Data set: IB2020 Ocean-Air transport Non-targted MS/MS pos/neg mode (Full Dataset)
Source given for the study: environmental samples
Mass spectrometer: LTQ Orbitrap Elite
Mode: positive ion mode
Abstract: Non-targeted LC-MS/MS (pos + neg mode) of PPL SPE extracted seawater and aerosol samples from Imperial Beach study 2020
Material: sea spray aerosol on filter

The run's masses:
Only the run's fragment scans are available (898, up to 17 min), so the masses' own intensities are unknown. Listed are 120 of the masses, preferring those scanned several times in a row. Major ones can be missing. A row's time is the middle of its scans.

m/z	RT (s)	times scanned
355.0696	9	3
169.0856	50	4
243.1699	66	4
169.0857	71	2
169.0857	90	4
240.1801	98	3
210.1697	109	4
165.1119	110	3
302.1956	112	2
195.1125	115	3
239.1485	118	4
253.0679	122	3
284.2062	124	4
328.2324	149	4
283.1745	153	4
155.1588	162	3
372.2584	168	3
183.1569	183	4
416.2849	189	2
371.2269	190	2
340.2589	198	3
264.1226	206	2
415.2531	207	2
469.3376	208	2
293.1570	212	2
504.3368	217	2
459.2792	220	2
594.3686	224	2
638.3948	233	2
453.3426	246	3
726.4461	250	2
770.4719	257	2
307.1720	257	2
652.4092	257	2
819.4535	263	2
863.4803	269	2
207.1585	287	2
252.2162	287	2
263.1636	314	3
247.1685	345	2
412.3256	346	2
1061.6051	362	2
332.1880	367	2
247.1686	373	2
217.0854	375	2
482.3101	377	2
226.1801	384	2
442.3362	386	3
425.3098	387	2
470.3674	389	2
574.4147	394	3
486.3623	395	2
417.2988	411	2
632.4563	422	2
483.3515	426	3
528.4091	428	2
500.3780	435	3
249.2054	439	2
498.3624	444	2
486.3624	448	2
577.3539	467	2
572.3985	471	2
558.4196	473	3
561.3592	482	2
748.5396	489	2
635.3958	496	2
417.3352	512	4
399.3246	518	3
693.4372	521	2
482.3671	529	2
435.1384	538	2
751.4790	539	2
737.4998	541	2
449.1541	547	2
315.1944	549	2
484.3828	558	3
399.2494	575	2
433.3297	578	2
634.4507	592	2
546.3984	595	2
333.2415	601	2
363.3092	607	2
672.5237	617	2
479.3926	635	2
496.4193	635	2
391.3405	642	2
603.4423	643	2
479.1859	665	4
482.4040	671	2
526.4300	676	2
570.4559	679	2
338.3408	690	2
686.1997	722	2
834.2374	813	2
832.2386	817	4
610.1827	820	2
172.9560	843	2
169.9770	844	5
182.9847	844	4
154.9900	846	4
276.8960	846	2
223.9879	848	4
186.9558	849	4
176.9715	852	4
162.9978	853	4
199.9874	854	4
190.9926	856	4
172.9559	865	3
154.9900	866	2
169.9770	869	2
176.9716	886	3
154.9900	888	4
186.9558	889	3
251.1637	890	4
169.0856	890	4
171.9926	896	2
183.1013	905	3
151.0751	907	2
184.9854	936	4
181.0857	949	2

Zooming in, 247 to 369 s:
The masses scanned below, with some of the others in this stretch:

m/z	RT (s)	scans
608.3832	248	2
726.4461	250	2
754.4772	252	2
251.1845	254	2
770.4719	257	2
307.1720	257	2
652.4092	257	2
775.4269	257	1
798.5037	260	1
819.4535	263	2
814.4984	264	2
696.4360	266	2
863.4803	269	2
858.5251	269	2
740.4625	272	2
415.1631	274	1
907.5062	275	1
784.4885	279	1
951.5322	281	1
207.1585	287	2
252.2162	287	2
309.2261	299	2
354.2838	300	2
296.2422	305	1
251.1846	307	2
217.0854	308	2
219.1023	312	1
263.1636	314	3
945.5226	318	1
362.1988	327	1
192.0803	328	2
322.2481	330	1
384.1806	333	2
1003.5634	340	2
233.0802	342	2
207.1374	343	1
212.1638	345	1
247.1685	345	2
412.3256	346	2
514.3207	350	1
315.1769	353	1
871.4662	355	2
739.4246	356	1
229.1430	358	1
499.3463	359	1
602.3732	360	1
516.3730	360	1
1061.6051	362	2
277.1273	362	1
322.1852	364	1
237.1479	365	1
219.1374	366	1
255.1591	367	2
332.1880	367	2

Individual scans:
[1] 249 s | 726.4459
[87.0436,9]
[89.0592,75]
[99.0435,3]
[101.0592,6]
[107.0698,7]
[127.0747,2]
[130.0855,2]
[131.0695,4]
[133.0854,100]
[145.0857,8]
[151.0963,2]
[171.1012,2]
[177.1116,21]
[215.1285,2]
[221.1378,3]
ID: Ion C31H68NO17+, likely [M+NH4]+ of C31H64O17; structure open.
Ranked candidates for C31H64O17 [M+NH4]+:
0.07 OCCOCCOCCOCCOCCOCCOCCOCC(O)COCCOCCOCCOCCOCCOCCOCCO (in silico)
0.03 OCCOCCOCCOCCOCCOCCOCCOCCOCC(O)COCCOCCOCCOCCOCCOCCO (in silico)
0.90 something else
Annotated peaks:
87.0436 C4H7O2+
89.0592 C4H9O2+
101.0592 C5H9O2+
107.0698 C4H11O3+
133.0854 C6H13O3+
145.0857 C7H13O3+
177.1116 C8H17O4+

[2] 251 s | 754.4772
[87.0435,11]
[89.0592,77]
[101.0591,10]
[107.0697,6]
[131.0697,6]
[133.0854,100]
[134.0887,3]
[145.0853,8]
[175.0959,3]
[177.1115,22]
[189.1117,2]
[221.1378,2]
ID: Tentatively OCCCOCCOCCOCCOCCOCCOCCOCCOCCOCCOCCOCCOCCOCCOCCOCCO or a related isomer (C33H68O17, [M+NH4]+).
Annotated peaks:
87.0435 C4H7O2+
89.0592 C4H9O2+
101.0591 C5H9O2+
107.0697 C4H11O3+
131.0697 C6H11O3+
133.0854 C6H13O3+
145.0853 C7H13O3+
177.1115 C8H17O4+

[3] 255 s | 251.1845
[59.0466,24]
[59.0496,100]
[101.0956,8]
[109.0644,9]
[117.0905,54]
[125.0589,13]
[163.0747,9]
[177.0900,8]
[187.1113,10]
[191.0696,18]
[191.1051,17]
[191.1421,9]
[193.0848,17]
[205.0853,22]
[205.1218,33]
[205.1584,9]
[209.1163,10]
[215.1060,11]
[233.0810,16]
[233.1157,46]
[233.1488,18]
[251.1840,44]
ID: Ion C12H27O5+, likely [M+H]+ of C12H26O5; structure open.

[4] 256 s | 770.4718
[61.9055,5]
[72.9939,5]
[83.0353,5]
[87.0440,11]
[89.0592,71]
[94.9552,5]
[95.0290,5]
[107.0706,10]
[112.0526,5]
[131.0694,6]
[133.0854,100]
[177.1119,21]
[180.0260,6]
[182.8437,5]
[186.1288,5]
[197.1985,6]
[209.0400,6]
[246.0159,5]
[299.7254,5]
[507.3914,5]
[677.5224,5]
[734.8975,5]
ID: Ion C33H72NO18+, likely [M+NH4]+ of C33H68O18; structure open.
Ranked candidates for C33H68O18 [M+NH4]+:
0.13 OCCOCCOCCOCCOCCOCC(COCCOCCOCCOCCOCCO)OCCOCCOCCOCCOCCO
0.87 something else
Annotated peaks:
87.0440 C4H7O2+
89.0592 C4H9O2+
107.0706 C4H11O3+
131.0694 C6H11O3+
133.0854 C6H13O3+
177.1119 C8H17O4+

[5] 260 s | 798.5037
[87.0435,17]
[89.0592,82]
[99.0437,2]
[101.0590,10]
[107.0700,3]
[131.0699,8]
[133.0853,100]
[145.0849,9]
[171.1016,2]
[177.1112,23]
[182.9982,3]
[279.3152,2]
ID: Best ion formula, uncertain: C35H76NO18+.
Ranked candidates for C35H72O18 [M+NH4]+:
0.17 COCCOCCOCCOCCOCCOCCOCCOCCOCCOCCOCCOCCOCCOCCOCCOCCOCCO
0.04 OCCOCCOCCOCCOCCOCCOCCOCCOCCCOCCOCCOCCOCCOCCOCCOCCOCCO (in silico)
0.79 something else
Annotated peaks:
87.0435 C4H7O2+
89.0592 C4H9O2+
101.0590 C5H9O2+
131.0699 C6H11O3+
133.0853 C6H13O3+
145.0849 C7H13O3+
177.1112 C8H17O4+

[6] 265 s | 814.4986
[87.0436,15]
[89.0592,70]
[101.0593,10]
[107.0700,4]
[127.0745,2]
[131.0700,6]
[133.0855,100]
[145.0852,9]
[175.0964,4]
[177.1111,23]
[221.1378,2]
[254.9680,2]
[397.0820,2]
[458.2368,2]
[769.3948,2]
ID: Ion C35H76NO19+, likely [M+NH4]+ of C35H72O19; structure open.
Ranked candidates for C35H72O19 [M+NH4]+:
0.08 OCCOCCOCCOCCOCCOCCOCCOCCOCCOCCOCCOCCOCCOCCOCCOCCOCC(O)CO (in silico)
0.05 OCCOCCOCCOCCOCC(COCCOCCOCCO)(COCCOCCOCCOCCO)COCCOCCOCCOCCO
0.87 something else
Annotated peaks:
87.0436 C4H7O2+
89.0592 C4H9O2+
101.0593 C5H9O2+
131.0700 C6H11O3+
133.0855 C6H13O3+
145.0852 C7H13O3+
177.1111 C8H17O4+

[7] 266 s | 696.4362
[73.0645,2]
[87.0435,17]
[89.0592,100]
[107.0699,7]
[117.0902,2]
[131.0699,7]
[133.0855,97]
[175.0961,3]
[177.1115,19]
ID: Likely HO-PEG15-OH, OCCOCCOCCOCCOCCOCCOCCOCCOCCOCCOCCOCCOCCOCCOCCO (C30H62O16, [M+NH4]+).
Ranked candidates for C30H62O16 [M+NH4]+:
0.89 HO-PEG15-OH, OCCOCCOCCOCCOCCOCCOCCOCCOCCOCCOCCOCCOCCOCCOCCO
0.11 something else
Annotated peaks:
87.0435 C4H7O2+
89.0592 C4H9O2+ (piece *CCOCCO)
107.0699 C4H11O3+ (piece *OCCOCCO)
131.0699 C6H11O3+
133.0855 C6H13O3+ (piece *CCOCCOCCO)
177.1115 C8H17O4+ (piece *CCOCCOCCOCCO)

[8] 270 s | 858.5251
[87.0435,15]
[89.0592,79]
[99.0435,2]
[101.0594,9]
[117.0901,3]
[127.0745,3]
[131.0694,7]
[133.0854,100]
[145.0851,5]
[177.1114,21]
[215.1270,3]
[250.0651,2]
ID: Best ion formula, uncertain: C37H80NO20+.
Annotated peaks:
87.0435 C4H7O2+
89.0592 C4H9O2+
101.0594 C5H9O2+
131.0694 C6H11O3+
133.0854 C6H13O3+
145.0851 C7H13O3+
177.1114 C8H17O4+

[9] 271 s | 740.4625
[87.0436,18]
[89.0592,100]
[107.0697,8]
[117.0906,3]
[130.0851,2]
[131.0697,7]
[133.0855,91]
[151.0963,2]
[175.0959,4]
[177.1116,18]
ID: Likely HO-PEG16-OH, OCCOCCOCCOCCOCCOCCOCCOCCOCCOCCOCCOCCOCCOCCOCCOCCO (C32H66O17, [M+NH4]+). Likely class: Organooxygen compounds.
Ranked candidates for C32H66O17 [M+NH4]+:
0.84 HO-PEG16-OH, OCCOCCOCCOCCOCCOCCOCCOCCOCCOCCOCCOCCOCCOCCOCCOCCO
0.16 something else
Annotated peaks:
87.0436 C4H7O2+
89.0592 C4H9O2+ (piece *CCOCCO)
107.0697 C4H11O3+ (piece *OCCOCCO)
131.0697 C6H11O3+
133.0855 C6H13O3+ (piece *CCOCCOCCO)
177.1116 C8H17O4+ (piece *CCOCCOCCOCCO)

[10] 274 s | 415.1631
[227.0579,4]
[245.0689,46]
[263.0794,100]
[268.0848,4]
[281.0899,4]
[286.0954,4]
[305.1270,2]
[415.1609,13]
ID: Likely metal adduct ion.

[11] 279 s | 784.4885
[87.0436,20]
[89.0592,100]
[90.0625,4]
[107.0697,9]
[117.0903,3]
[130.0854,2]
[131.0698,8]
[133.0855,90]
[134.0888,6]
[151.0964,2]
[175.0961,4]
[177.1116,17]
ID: Likely HO-PEG17-OH, OCCOCCOCCOCCOCCOCCOCCOCCOCCOCCOCCOCCOCCOCCOCCOCCOCCO (C34H70O18, [M+NH4]+).
Ranked candidates for C34H70O18 [M+NH4]+:
0.87 HO-PEG17-OH, OCCOCCOCCOCCOCCOCCOCCOCCOCCOCCOCCOCCOCCOCCOCCOCCOCCO
0.13 something else
Annotated peaks:
87.0436 C4H7O2+
89.0592 C4H9O2+ (piece *CCOCCO)
107.0697 C4H11O3+ (piece *OCCOCCO)
131.0698 C6H11O3+
133.0855 C6H13O3+ (piece *CCOCCOCCO)
177.1116 C8H17O4+ (piece *CCOCCOCCOCCO)

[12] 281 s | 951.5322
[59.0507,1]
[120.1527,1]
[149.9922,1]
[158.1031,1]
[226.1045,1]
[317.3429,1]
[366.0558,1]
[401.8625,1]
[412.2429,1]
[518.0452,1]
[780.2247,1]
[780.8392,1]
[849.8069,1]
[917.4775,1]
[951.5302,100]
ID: Best ion formula, uncertain: C41H84NaO22+. This ion alone may not settle the call.

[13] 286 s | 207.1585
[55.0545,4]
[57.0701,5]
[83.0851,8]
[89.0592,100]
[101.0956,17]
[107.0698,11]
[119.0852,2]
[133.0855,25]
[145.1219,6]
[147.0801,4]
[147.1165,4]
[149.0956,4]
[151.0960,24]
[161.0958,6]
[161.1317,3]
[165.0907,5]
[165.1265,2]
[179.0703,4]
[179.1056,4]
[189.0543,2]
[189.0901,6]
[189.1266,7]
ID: Tentatively Triethylene glycol monobutyl ether, CCCCOCCOCCOCCO (C10H22O4, [M+H]+). Likely class: Organooxygen compounds.
Ranked candidates for C10H22O4 [M+H]+:
0.64 Triethylene glycol monobutyl ether, CCCCOCCOCCOCCO
0.36 something else
Annotated peaks:
57.0701 C4H9+
83.0851 C6H11+
89.0592 C4H9O2+
101.0956 C6H13O+
107.0698 C4H11O3+
133.0855 C6H13O3+ (C4H10O lost)
145.1219 C8H17O2+ (C2H6O2 lost)
151.0960 C6H15O4+ (C4H8 lost)

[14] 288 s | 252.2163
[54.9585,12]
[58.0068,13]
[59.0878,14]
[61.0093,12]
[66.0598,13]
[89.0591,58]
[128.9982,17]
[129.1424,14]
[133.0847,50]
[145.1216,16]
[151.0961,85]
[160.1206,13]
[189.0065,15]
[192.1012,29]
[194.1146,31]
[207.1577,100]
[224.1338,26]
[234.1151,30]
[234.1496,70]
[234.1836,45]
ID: Ion C12H30NO4+, likely [M+NH4]+ of C12H26O4; structure open.

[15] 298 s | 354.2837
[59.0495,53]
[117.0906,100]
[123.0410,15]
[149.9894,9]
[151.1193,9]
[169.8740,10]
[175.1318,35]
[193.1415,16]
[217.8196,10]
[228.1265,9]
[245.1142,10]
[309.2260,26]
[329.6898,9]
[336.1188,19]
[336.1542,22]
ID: Ion C17H40NO6+, likely [M+NH4]+ of C17H36O6; structure open. This scan alone may not settle the call.
Ranked candidates for C17H36O6 [M+NH4]+:
0.15 CCOCC(C)OCC(C)OCC(C)OCC(C)OCC(C)O
0.11 CCOC(C)COC(C)COC(C)COC(C)COC(C)CO
0.74 something else
Annotated peaks:
59.0495 C3H7O+
117.0906 C6H13O2+
175.1318 C9H19O3+
309.2260 C15H33O6+ (C2H7N lost)

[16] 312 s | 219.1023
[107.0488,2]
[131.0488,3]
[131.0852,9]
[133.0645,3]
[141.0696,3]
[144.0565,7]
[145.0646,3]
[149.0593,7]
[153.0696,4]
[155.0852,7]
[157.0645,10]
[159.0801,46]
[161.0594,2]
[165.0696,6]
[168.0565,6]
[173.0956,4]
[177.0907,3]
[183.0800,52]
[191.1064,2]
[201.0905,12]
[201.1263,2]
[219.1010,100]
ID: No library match. Formula: undetermined. Losses from the precursor: H2O to 201.0905, 2 H2O to 183.0800, C2H4O2 to 159.0801, CH2O2 + H2O to 155.0852. Low-mass fragments fit 165.0696 C13H9+, 155.0852 C12H11+, 153.0696 C12H9+, 141.0696 C11H9+, 131.0852 C10H11+.

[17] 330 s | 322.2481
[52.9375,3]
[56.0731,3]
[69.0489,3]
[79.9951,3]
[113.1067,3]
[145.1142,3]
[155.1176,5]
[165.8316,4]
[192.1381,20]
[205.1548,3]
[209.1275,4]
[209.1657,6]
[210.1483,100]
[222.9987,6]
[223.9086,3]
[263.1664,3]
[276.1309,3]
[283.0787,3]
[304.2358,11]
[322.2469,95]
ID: The ion is C18H32N3O2+. This scan alone may not settle the call.
Annotated peaks:
155.1176 C8H15N2O+
192.1381 C12H18NO+
210.1483 C12H20NO2+
322.2469 C18H32N3O2+ precursor

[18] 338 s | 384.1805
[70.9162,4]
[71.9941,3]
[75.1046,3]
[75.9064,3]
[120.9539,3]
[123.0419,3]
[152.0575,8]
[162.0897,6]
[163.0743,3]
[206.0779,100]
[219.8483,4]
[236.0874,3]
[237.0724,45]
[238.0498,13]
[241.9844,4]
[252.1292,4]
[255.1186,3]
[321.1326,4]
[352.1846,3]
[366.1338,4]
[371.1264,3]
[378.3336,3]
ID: Best ion formula, uncertain: C17H31NNaO5S+. This ion alone may not settle the call.
Annotated peaks:
162.0897 C10H12NO+
206.0779 C9H13NNaO3+
237.0724 C10H14NaO5+
238.0498 C9H13NNaO3S+

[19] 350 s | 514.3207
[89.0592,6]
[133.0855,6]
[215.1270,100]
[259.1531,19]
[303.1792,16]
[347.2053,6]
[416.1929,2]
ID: Ion C23H48NO11+, likely [M+NH4]+ of C23H44O11; structure open.
Ranked candidates for C23H44O11 [M+NH4]+:
0.15 O=C(O)CCCCCCCC(=O)OCCOCCOCCOCCOCCOCCOCCO (in silico)
0.07 O=C(CCCCCCCC(=O)OCCOCCOCCOCCO)OCCOCCOCCO (in silico)
0.78 something else
Annotated peaks:
89.0592 C4H9O2+
133.0855 C6H13O3+
215.1270 C11H19O4+
259.1531 C13H23O5+

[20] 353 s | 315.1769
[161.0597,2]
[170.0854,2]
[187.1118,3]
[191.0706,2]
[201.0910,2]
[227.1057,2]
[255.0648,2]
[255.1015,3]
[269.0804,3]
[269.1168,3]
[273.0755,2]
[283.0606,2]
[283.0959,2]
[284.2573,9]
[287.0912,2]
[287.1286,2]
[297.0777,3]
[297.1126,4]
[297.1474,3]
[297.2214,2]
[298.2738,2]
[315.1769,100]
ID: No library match. Formula: undetermined.

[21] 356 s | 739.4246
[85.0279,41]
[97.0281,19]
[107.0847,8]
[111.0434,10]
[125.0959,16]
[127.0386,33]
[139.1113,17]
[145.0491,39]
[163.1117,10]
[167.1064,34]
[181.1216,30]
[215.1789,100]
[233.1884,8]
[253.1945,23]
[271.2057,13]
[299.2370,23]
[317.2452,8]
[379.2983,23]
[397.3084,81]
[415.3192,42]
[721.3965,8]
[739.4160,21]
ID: Tentatively Melongoside F, CC1CCC2(OC1)OC1CC3C4CC=C5CC(OC6OC(CO)C(O)C(O)C6OC6OC(CO)C(O)C(O)C6O)CCC5(C)C4CCC3(C)C1C2C or a related isomer (C39H62O13, [M+H]+).
Annotated peaks:
85.0279 C4H5O2+
97.0281 C5H5O2+
107.0847 C8H11+
111.0434 C6H7O2+
125.0959 C8H13O+
127.0386 C6H7O3+
139.1113 C9H15O+
145.0491 C6H9O4+
163.1117 C11H15O+
167.1064 C10H15O2+
181.1216 C11H17O2+
215.1789 C16H23+
233.1884 C16H25O+
253.1945 C19H25+
379.2983 C27H39O+
397.3084 C27H41O2+
415.3192 C27H43O3+
739.4160 C39H63O13+ precursor

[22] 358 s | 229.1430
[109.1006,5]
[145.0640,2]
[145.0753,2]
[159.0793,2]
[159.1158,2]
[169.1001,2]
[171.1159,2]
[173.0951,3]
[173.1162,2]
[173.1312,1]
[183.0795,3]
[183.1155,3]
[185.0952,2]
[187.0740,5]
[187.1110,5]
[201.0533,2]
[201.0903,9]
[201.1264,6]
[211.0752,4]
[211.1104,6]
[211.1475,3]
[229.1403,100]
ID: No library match. Formula: undetermined. Low-mass fragments fit 173.1162 C9H17O3+, 145.0753 C9H9N2+, 109.1006 C8H13+.

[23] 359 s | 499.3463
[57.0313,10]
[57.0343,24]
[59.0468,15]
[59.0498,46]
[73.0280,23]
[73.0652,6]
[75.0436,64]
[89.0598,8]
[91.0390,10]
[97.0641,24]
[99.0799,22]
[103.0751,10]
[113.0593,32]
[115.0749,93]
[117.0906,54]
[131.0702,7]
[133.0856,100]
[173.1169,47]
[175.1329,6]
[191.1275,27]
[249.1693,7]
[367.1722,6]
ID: Ion C24H51O10+, likely [M+H]+ of C24H50O10; structure open.
Annotated peaks:
59.0498 C3H7O+
73.0280 C3H5O2+
73.0652 C4H9O+
75.0436 C3H7O2+
89.0598 C4H9O2+
91.0390 C3H7O3+
97.0641 C6H9O+
99.0799 C6H11O+
103.0751 C5H11O2+
113.0593 C6H9O2+
115.0749 C6H11O2+
117.0906 C6H13O2+
131.0702 C6H11O3+
133.0856 C6H13O3+
173.1169 C9H17O3+
175.1329 C9H19O3+
191.1275 C9H19O4+
249.1693 C12H25O5+

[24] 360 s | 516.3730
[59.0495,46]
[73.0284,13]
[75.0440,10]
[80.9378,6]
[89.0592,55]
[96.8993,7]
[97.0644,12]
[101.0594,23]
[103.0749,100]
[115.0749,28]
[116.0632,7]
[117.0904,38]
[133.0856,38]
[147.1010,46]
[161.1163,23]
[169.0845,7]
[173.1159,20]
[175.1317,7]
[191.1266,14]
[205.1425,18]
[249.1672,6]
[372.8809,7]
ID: Elutes with scan 23, and together they fit one molecule, C24H50O10, as [M+H]+ there and [M+NH4]+ here. That would make the ion C24H54NO10+.
Ranked candidates for C24H50O10 [M+NH4]+:
0.19 CCCCCCOCCOCCOCCOCCOCCOCCOCCOCCOCCO
0.81 something else
Annotated peaks:
59.0495 C3H7O+
73.0284 C3H5O2+
75.0440 C3H7O2+
89.0592 C4H9O2+
97.0644 C6H9O+
101.0594 C5H9O2+
103.0749 C5H11O2+
115.0749 C6H11O2+
117.0904 C6H13O2+
133.0856 C6H13O3+
147.1010 C7H15O3+
161.1163 C8H17O3+
169.0845 C9H13O3+
173.1159 C9H17O3+
175.1317 C9H19O3+
191.1266 C9H19O4+
205.1425 C10H21O4+

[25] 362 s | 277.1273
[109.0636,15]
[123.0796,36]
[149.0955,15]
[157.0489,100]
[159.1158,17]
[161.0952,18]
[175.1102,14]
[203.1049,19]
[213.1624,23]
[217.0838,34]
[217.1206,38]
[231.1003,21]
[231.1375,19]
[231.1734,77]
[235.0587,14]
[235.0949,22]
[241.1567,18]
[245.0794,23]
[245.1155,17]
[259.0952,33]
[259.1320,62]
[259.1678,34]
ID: Best ion formula, uncertain: C12H21O7+. This scan alone may not settle the call.

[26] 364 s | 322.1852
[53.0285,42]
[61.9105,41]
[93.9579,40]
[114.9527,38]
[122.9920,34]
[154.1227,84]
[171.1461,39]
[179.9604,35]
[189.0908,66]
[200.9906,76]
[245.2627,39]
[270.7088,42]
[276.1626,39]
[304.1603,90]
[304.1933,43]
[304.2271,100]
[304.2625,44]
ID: The ion is C14H28NO7+. This scan alone may not settle the call.

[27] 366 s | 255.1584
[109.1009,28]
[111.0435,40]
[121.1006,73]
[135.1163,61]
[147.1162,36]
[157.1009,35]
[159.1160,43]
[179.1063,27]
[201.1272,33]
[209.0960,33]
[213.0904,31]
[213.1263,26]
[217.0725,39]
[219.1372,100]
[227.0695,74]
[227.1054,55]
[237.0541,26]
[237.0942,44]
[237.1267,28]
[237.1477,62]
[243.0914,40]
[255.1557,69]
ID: Ion C14H23O4+, likely [M+H]+ of C14H22O4; structure open.
Annotated peaks:
109.1009 C8H13+
111.0435 C6H7O2+
121.1006 C9H13+
135.1163 C10H15+
147.1162 C11H15+
157.1009 C12H13+
159.1160 C12H15+
179.1063 C11H15O2+ (C3H8O2 lost)
201.1272 C14H17O+ (3 H2O lost)
219.1372 C14H19O2+ (2 H2O lost)
237.1477 C14H21O3+ (H2O lost)
255.1557 C14H23O4+ precursor

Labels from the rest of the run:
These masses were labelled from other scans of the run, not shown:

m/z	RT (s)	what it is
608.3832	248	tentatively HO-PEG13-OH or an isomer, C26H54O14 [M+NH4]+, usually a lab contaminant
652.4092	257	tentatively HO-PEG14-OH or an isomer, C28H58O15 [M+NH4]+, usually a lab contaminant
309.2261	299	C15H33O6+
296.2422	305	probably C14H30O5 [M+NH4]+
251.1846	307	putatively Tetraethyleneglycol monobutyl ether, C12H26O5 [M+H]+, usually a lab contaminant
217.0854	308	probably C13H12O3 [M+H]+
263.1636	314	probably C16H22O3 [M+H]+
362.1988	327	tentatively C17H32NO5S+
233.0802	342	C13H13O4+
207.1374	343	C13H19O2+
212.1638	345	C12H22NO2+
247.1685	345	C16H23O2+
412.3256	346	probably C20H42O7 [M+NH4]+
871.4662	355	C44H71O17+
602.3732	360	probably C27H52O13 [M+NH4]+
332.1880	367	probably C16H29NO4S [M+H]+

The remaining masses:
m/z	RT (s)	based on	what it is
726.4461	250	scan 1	probably C31H64O17 [M+NH4]+, in a PEG-type series, so probably a contaminant
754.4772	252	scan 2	tentatively OCCCOCCOCCOCCOCCOCCOCCOCCOCCOCCOCCOCCOCCOCCOCCOCCO or an isomer, C33H68O17 [M+NH4]+, usually a lab contaminant
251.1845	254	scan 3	probably C12H26O5 [M+H]+
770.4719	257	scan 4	probably C33H68O18 [M+NH4]+, in a PEG-type series, so probably a contaminant
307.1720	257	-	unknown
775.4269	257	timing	probably [M+Na]+ of the molecule that gives 770.4719 (C33H68O18), in a PEG-type series, so probably a contaminant
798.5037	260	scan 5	tentatively C35H76NO18+, in a PEG-type series, so probably a contaminant
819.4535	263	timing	probably [M+Na]+ of the molecule that gives 814.4984 (C35H72O19), in a PEG-type series, so probably a contaminant
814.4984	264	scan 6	probably C35H72O19 [M+NH4]+, in a PEG-type series, so probably a contaminant
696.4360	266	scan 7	likely HO-PEG15-OH, C30H62O16 [M+NH4]+, usually a lab contaminant
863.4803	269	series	likely an ethoxylated polymer, in a series 44.026 Da apart in neutral mass
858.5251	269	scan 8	tentatively C37H80NO20+, in a PEG-type series, so probably a contaminant
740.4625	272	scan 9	likely HO-PEG16-OH, C32H66O17 [M+NH4]+, usually a lab contaminant
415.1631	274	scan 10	probably a metal adduct ion
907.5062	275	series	likely an ethoxylated polymer, in a series 44.026 Da apart in neutral mass
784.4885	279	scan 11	likely HO-PEG17-OH, C34H70O18 [M+NH4]+, usually a lab contaminant
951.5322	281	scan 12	tentatively C41H84NaO22+, in a PEG-type series, so probably a contaminant
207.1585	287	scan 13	tentatively Triethylene glycol monobutyl ether, C10H22O4 [M+H]+, usually a lab contaminant
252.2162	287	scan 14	probably C12H26O4 [M+NH4]+
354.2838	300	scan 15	probably C17H36O6 [M+NH4]+
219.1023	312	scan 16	unknown
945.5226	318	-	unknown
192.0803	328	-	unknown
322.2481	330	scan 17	probably C18H32N3O2+
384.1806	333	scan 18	tentatively C17H31NNaO5S+
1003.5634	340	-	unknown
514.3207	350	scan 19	probably C23H44O11 [M+NH4]+
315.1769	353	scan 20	unknown
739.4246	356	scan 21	tentatively Melongoside F or an isomer, C39H62O13 [M+H]+
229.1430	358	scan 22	unknown
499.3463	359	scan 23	probably C24H50O10 [M+H]+
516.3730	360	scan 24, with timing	probably [M+NH4]+ of the molecule that gives 499.3463 (C24H50O10)
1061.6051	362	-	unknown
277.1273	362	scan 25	tentatively C12H21O7+
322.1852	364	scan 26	probably C14H28NO7+
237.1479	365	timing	probably [M+H-H2O]+ of the molecule that gives 255.1591 (C14H22O4)
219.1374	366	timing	probably [M+H-2H2O]+ of the molecule that gives 255.1591 (C14H22O4)
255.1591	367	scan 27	probably C14H22O4 [M+H]+

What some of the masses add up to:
- At 257 s, 2 masses probably come from one molecule, C33H68O18, in a PEG-type series, so probably a contaminant: 770.4719 [M+NH4]+ and 775.4269 [M+Na]+.
- At 264 s, 2 masses probably come from one molecule, C35H72O19, in a PEG-type series, so probably a contaminant: 814.4984 [M+NH4]+ and 819.4535 [M+Na]+.
- At 359 s, 2 masses probably come from one molecule, C24H50O10: 499.3463 [M+H]+ and 516.3730 [M+NH4]+.
- At 367 s, 3 masses probably come from one molecule, C14H22O4: 255.1591 [M+H]+, 237.1479 [M+H-H2O]+ and 219.1374 [M+H-2H2O]+.